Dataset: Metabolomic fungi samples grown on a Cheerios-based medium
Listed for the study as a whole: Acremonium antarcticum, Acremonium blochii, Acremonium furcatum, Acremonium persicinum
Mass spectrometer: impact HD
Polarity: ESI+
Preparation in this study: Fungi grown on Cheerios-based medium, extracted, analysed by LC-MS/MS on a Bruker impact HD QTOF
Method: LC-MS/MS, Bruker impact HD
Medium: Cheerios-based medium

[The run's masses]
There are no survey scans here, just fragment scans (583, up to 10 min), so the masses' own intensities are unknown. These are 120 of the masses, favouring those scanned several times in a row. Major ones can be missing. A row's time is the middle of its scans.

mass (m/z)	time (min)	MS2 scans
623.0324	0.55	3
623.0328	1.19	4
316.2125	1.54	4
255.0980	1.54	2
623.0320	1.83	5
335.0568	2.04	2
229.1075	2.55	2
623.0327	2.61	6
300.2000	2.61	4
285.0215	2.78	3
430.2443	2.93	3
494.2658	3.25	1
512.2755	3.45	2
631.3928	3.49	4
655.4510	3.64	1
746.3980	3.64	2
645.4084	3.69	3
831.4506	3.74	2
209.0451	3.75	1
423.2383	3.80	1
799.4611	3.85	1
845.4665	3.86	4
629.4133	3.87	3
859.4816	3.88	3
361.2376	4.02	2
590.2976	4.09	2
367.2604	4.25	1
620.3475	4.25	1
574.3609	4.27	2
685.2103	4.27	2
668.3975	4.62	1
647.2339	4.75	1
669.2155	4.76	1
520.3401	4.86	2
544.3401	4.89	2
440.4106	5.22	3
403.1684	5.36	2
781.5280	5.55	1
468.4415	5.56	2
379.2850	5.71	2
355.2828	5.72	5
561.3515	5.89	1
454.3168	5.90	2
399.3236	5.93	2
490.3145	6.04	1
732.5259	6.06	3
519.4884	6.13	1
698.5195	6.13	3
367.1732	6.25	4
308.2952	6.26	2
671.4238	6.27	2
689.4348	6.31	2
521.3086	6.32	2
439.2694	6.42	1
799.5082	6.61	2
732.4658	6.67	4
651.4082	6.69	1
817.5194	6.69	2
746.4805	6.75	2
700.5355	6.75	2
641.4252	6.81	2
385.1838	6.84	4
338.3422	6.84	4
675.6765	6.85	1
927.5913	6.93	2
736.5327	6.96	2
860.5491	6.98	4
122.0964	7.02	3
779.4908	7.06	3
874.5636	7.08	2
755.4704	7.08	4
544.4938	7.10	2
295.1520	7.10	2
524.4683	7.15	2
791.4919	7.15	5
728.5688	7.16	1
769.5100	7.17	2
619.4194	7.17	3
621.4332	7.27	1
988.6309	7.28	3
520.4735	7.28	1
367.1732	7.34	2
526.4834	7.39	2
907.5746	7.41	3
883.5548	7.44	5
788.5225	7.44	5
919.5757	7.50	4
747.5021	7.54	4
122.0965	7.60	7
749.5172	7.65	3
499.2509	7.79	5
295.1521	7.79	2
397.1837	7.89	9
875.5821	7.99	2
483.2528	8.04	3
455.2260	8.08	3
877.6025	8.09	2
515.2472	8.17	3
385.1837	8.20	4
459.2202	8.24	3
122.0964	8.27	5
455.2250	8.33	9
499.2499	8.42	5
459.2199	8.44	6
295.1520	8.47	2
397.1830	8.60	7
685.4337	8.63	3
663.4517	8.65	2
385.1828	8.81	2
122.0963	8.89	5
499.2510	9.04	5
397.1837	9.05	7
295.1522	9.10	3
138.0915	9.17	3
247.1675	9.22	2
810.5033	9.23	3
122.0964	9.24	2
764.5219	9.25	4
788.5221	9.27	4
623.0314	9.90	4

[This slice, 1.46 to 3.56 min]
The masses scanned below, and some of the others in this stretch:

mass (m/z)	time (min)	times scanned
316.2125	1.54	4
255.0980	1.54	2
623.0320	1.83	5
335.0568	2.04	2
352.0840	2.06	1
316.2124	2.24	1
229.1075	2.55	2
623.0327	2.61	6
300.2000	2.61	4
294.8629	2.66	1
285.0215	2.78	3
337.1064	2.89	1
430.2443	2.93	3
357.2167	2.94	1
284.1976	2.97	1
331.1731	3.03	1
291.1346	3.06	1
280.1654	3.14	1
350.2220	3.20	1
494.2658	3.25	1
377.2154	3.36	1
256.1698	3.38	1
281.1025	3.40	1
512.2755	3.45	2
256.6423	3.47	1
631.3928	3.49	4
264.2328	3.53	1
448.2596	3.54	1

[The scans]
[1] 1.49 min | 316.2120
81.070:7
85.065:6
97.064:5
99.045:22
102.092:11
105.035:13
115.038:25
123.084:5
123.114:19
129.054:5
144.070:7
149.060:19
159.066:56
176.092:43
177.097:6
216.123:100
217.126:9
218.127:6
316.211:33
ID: [M+H]+ of C16H29NO5; best candidate, uncertain: COC(=O)CCC(=O)OCCN1C(C)(C)CC(O)CC1(C)C.
Possible structures for C16H29NO5 [M+H]+ (probability): COC(=O)CCC(=O)OCCN1C(C)(C)CC(O)CC1(C)C (53%); C=C(CC(=O)OC)OOCCN1C(C)(C)CC(O)CC1(C)C (6%); COC(=O)CCC(=O)OCCN1C(C)(C)CCC(O)C1(C)C (3%); other (38%)
Fragment ions: 81.070 C6H9+; 85.065 C5H9O+; 97.064 C6H9O+; 99.045 C5H7O2+; 102.092 C5H12NO+; 105.035 C7H5O+; 115.038 C5H7O3+; 129.054 C6H9O3+; 149.060 C9H9O2+; 159.066 C7H11O4+; 176.092 C7H14NO4+; 216.123 C10H18NO4+; 316.211 C16H30NO5+ (precursor)

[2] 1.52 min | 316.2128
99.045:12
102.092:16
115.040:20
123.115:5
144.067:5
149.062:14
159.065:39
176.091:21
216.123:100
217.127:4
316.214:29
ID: [M+H]+ of C16H29NO5; best candidate, uncertain: COC(=O)CCC(=O)OCCN1C(C)(C)CC(O)CC1(C)C.
Possible structures for C16H29NO5 [M+H]+ (probability): COC(=O)CCC(=O)OCCN1C(C)(C)CC(O)CC1(C)C (54%); C=C(CC(=O)OC)OOCCN1C(C)(C)CC(O)CC1(C)C (6%); COC(=O)CCC(=O)OCCN1C(C)(C)CCC(O)C1(C)C (3%); other (37%)
Fragment ions: 99.045 C5H7O2+; 102.092 C5H12NO+; 123.115 C9H15+; 159.065 C7H11O4+; 176.091 C7H14NO4+; 216.123 C10H18NO4+; 316.214 C16H30NO5+ (precursor)

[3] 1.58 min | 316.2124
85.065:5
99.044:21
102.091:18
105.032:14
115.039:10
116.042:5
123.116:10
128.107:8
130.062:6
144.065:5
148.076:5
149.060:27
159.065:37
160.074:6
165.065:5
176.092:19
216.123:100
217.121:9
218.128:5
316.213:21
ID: [M+H]+ of C16H29NO5; best candidate, uncertain: COC(=O)CCC(=O)OCCN1C(C)(C)CC(O)CC1(C)C.
Possible structures for C16H29NO5 [M+H]+ (probability): COC(=O)CCC(=O)OCCN1C(C)(C)CC(O)CC1(C)C (52%); C=C(CC(=O)OC)OOCCN1C(C)(C)CC(O)CC1(C)C (6%); COC(=O)CCC(=O)OCCN1C(C)(C)CCC(O)C1(C)C (3%); other (39%)
Fragment ions: 85.065 C5H9O+; 99.044 C5H7O2+; 102.091 C5H12NO+; 105.032 C7H5O+; 115.039 C5H7O3+; 123.116 C9H15+; 128.107 C7H14NO+; 144.065 C6H10NO3+; 148.076 C9H10NO+; 149.060 C9H9O2+; 159.065 C7H11O4+; 176.092 C7H14NO4+; 216.123 C10H18NO4+; 217.121 C14H17O2+; 316.213 C16H30NO5+ (precursor)

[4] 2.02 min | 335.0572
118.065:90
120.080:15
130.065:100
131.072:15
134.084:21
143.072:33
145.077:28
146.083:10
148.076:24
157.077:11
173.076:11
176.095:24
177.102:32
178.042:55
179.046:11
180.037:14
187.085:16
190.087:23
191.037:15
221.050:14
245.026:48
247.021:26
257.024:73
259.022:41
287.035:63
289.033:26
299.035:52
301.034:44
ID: Tentatively CC(=O)Nc1ccc(C(O)C(CO)NC(=O)C(Cl)Cl)cc1 or a related isomer (C13H16Cl2N2O4, [M+H]+). Class: Benzene and substituted derivatives.
Possible structures for C13H16Cl2N2O4 [M+H]+ (probability): CC(=O)Nc1ccc(C(O)C(CO)NC(=O)C(Cl)Cl)cc1 (35%); other (65%)
Fragment ions: 118.065 C8H8N+; 120.080 C8H10N+; 130.065 C9H8N+; 148.076 C9H10NO+; 157.077 C9H14Cl+; 177.102 C10H13N2O+; 178.042 C10H9ClN+; 187.085 C11H11N2O+; 190.087 C11H12NO2+; 191.037 C10H8ClN2+; 221.050 C10H15Cl2O+; 245.026 C10H11Cl2N2O+ (C3H6O3 lost); 257.024 C11H11Cl2N2O+ (C2H6O3 lost); 259.022 C7H13Cl2N2O4+ (C6H4 lost); 287.035 C12H13Cl2N2O2+ (CH4O2 lost); 299.035 C13H13Cl2N2O2+ (2 H2O lost)

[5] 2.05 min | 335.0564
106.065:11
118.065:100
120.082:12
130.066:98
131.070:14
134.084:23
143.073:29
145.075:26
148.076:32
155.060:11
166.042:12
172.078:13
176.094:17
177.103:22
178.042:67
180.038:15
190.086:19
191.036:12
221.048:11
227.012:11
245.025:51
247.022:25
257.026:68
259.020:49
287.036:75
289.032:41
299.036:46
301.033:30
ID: Tentatively CC(=O)Nc1ccc(C(O)C(CO)NC(=O)C(Cl)Cl)cc1 or a related isomer (C13H16Cl2N2O4, [M+H]+).
Possible structures for C13H16Cl2N2O4 [M+H]+ (probability): CC(=O)Nc1ccc(C(O)C(CO)NC(=O)C(Cl)Cl)cc1 (35%); other (65%)
Fragment ions: 106.065 C7H8N+; 118.065 C8H8N+; 120.082 C8H10N+; 130.066 C9H8N+; 145.075 C9H9N2+; 148.076 C9H10NO+; 155.060 C10H7N2+; 166.042 C9H9ClN+; 177.103 C10H13N2O+; 178.042 C10H9ClN+; 190.086 C11H12NO2+; 191.036 C10H8ClN2+; 227.012 C10H9Cl2N2+; 245.025 C10H11Cl2N2O+ (C3H6O3 lost); 257.026 C11H11Cl2N2O+ (C2H6O3 lost); 287.036 C12H13Cl2N2O2+ (CH4O2 lost); 299.036 C13H13Cl2N2O2+ (2 H2O lost)

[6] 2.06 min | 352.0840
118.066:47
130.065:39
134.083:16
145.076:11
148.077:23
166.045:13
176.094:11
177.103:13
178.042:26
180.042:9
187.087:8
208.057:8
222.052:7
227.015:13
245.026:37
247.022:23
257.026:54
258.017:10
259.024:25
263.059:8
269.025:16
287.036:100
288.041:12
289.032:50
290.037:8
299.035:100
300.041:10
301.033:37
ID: Appears at about the same time as scan 4, and the two masses fit one molecule, C13H16Cl2N2O4, as [M+H]+ there and [M+NH4]+ here. From this scan alone: Fragments with one fitting formula: 130.065 C9H8N+, 118.066 C8H8N+. No confident formula. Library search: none.

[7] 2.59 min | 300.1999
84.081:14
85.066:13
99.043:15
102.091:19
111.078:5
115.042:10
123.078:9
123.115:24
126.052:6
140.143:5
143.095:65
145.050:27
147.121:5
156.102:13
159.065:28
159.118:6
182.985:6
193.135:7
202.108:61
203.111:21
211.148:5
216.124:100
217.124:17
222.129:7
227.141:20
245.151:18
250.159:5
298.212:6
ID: Fragments with one fitting formula: 140.143 C9H18N+, 85.066 C5H9O+, 84.081 C5H10N+. No confident formula. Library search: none.

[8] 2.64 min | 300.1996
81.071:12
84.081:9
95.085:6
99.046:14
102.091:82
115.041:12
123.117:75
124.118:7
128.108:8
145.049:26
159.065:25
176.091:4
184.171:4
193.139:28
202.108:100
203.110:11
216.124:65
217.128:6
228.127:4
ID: Reads as magnesium adduct ion (MgC12H31NO4Na+).

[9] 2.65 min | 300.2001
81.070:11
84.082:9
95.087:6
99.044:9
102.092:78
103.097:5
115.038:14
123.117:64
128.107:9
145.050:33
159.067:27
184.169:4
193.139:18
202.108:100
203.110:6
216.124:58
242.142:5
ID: Reads as magnesium adduct ion (MgC12H31NO4Na+).

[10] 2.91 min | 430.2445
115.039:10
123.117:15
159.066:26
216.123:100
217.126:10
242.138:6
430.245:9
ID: [M+H]+ of C21H35NO8, probably COC(=O)CCC(=O)OCCN1C(C)(C)CC(OC(=O)CCC(=O)OC)CC1(C)C. Class: Carboxylic acids and derivatives.
Possible structures for C21H35NO8 [M+H]+ (probability): COC(=O)CCC(=O)OCCN1C(C)(C)CC(OC(=O)CCC(=O)OC)CC1(C)C (78%); other (22%)
Fragment ions: 115.039 C5H7O3+; 123.117 C9H15+; 159.066 C7H11O4+; 216.123 C10H18NO4+; 242.138 C12H20NO4+; 430.245 C21H36NO8+ (precursor)

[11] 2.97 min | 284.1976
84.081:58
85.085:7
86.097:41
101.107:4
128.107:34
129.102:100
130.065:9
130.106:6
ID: Fragments with one fitting formula: 86.097 C5H12N+, 84.081 C5H10N+. Formula candidates: C14H26N3O3+, score 0.29. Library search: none.

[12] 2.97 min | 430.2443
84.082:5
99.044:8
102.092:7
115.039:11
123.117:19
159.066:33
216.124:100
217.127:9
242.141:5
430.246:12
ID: [M+H]+ of C21H35NO8, probably COC(=O)CCC(=O)OCCN1C(C)(C)CC(OC(=O)CCC(=O)OC)CC1(C)C.
Possible structures for C21H35NO8 [M+H]+ (probability): COC(=O)CCC(=O)OCCN1C(C)(C)CC(OC(=O)CCC(=O)OC)CC1(C)C (78%); other (22%)
Fragment ions: 84.082 C5H10N+ tetrahydropyridinium (piperidine type); 99.044 C5H7O2+; 102.092 C5H12NO+; 115.039 C5H7O3+; 123.117 C9H15+; 159.066 C7H11O4+; 216.124 C10H18NO4+; 430.246 C21H36NO8+ (precursor)

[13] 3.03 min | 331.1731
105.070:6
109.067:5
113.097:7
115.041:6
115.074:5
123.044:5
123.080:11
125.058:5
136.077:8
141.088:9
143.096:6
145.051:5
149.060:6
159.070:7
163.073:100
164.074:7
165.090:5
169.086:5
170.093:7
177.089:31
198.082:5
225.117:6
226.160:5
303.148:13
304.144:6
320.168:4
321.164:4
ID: Fragments with one fitting formula: 113.097 C7H13O+, 105.070 C8H9+. No confident formula. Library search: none.

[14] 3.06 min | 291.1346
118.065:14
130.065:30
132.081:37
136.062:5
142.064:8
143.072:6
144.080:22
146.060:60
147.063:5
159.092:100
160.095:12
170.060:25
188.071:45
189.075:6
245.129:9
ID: Ion C15H19N2O4+, likely [M+H]+ of C15H18N2O4; structure open. Class: Carboxylic acids and derivatives.
Possible structures for C15H18N2O4 [M+H]+ (probability): 3-hydroxybutyroyl tryptophan, CC(O)CC(=O)NC(Cc1c[nH]c2ccccc12)C(=O)O (in silico) (17%); other (83%)
Fragment ions: 118.065 C8H8N+; 130.065 C9H8N+; 132.081 C9H10N+; 142.064 C10H8N+; 144.080 C10H10N+; 146.060 C9H8NO+; 159.092 C10H11N2+; 170.060 C11H8NO+; 188.071 C11H10NO2+; 245.129 C14H17N2O2+ (CH2O2 lost)

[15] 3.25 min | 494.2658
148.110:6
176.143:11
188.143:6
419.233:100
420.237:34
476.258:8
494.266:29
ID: [M+H]+ of C28H35N3O5. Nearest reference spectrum Paraherquamide, CN1C(=O)C23CC4C1(CN2CCC3(C)O)CC1(C(=O)Nc2c1ccc1c2OC=CC(C)(C)O1)C4(C)C; the fit is partial, so an isomer is as likely.
Fragment ions: 176.143 C12H18N+; 188.143 C13H18N+; 419.233 C26H31N2O3+ (C2H5NO2 lost); 494.266 C28H36N3O5+ (precursor)

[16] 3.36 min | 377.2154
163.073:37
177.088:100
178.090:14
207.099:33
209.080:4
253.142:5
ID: [M+H]+ of C14H28N6O6, probably COCN(CO)c1nc(N(COC)COC)nc(N(COC)COC)n1.
Possible structures for C14H28N6O6 [M+H]+ (probability): COCN(CO)c1nc(N(COC)COC)nc(N(COC)COC)n1 (77%); COCN(COC)c1nc(N(COC)COC)nc(N(COC)OC)n1 (5%); other (18%)
Fragment ions: 163.073 C6H7N6+; 207.099 C8H11N6O+

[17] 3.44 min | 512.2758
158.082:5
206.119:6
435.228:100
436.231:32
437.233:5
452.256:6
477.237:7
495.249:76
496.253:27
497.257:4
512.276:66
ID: Neutral losses: NH3 to 495.249. Formula candidates: C30H40FNO3P+, score 0.14. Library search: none.

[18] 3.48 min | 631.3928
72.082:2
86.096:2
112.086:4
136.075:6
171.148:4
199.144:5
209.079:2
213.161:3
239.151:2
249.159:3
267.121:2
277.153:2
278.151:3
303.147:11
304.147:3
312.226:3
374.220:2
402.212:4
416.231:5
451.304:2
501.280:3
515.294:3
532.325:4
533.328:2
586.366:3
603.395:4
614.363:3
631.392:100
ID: Neutral losses: NH3 to 614.363, CO to 603.395. Fragments with one fitting formula: 86.096 C5H12N+. No confident formula. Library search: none.

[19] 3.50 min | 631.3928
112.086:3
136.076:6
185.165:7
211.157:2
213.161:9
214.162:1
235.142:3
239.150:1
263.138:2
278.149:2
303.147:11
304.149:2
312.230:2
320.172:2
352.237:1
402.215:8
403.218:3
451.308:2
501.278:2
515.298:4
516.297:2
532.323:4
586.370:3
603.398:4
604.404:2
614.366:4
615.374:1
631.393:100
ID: Tentative composition C31H51N8O6+.
Possible structures for C31H50N8O6 [M+H]+ (probability): CC(C)CC1NC(=O)C(C(C)C)NC(=O)C(CCCNC(=N)N)NC(=O)C(Cc2ccc(O)cc2)NC(=O)C(C(C)C)NC1=O (21%); CC(C)CC1NC(=O)C(C(C)C)NC(=O)C(Cc2ccc(O)cc2)NC(=O)C(CCCN=C(N)N)NC(=O)C(C(C)C)NC1=O (8%); other (71%)
Fragment ions: 112.086 C5H10N3+; 136.076 C8H10NO+; 185.165 C10H21N2O+; 213.161 C11H21N2O2+; 239.150 C11H19N4O2+; 263.138 C14H19N2O3+; 278.149 C14H20N3O3+; 312.230 C21H30NO+; 352.237 C22H30N3O+; 402.215 C20H28N5O4+; 501.278 C25H37N6O5+; 515.298 C26H39N6O5+; 516.297 C30H38N5O3+; 532.323 C26H42N7O5+ (C5H9NO lost); 586.370 C30H48N7O5+ (CH3NO lost); 603.398 C30H51N8O5+ (CO lost); 614.366 C31H48N7O6+ (NH3 lost); 631.393 C31H51N8O6+ (precursor)

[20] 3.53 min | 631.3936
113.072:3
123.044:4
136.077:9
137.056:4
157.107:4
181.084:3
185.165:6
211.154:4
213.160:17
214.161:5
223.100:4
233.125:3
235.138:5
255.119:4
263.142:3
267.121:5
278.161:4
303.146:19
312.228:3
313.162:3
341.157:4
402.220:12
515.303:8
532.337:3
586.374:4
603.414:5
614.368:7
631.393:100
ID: Neutral losses: NH3 to 614.368, CH3NO to 586.374. Fragments with one fitting formula: 136.077 C8H10NO+, 113.072 C5H9N2O+. No confident formula. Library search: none.

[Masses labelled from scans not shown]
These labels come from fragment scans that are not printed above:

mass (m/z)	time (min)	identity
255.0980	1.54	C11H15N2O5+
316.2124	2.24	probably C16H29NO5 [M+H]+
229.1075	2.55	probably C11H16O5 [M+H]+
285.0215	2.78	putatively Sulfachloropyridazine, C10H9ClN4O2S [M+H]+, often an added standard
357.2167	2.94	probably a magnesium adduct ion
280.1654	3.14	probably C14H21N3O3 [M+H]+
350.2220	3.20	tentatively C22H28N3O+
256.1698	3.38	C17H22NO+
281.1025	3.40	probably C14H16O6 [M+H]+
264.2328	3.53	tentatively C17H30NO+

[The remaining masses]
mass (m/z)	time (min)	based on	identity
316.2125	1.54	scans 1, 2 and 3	tentatively COC(=O)CCC(=O)OCCN1C(C)(C)CC(O)CC1(C)C, C16H29NO5 [M+H]+, usually a lab contaminant
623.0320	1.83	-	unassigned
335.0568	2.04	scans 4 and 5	tentatively CC(=O)Nc1ccc(C(O)C(CO)NC(=O)C(Cl)Cl)cc1 or an isomer, C13H16Cl2N2O4 [M+H]+
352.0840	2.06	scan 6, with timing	probably [M+NH4]+ of the molecule that gives 335.0568 (tentatively CC(=O)Nc1ccc(C(O)C(CO)NC(=O)C(Cl)Cl)cc1 or an isomer)
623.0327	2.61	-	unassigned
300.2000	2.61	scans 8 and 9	probably a magnesium adduct ion
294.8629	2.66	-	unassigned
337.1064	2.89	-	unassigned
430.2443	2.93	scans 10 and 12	likely COC(=O)CCC(=O)OCCN1C(C)(C)CC(OC(=O)CCC(=O)OC)CC1(C)C, C21H35NO8 [M+H]+, usually a lab contaminant
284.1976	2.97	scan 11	unassigned
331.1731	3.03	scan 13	unassigned
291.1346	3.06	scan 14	probably C15H18N2O4 [M+H]+
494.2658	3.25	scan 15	tentatively Paraherquamide or an isomer, C28H35N3O5 [M+H]+
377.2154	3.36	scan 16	likely COCN(CO)c1nc(N(COC)COC)nc(N(COC)COC)n1, C14H28N6O6 [M+H]+, usually a lab contaminant
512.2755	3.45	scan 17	unassigned
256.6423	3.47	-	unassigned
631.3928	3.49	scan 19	tentatively C31H51N8O6+
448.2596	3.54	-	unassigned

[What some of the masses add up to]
- At 2.04 min, 2 masses probably come from one molecule, tentatively CC(=O)Nc1ccc(C(O)C(CO)NC(=O)C(Cl)Cl)cc1 or an isomer (C13H16Cl2N2O4): 335.0568 [M+H]+ and 352.0840 [M+NH4]+.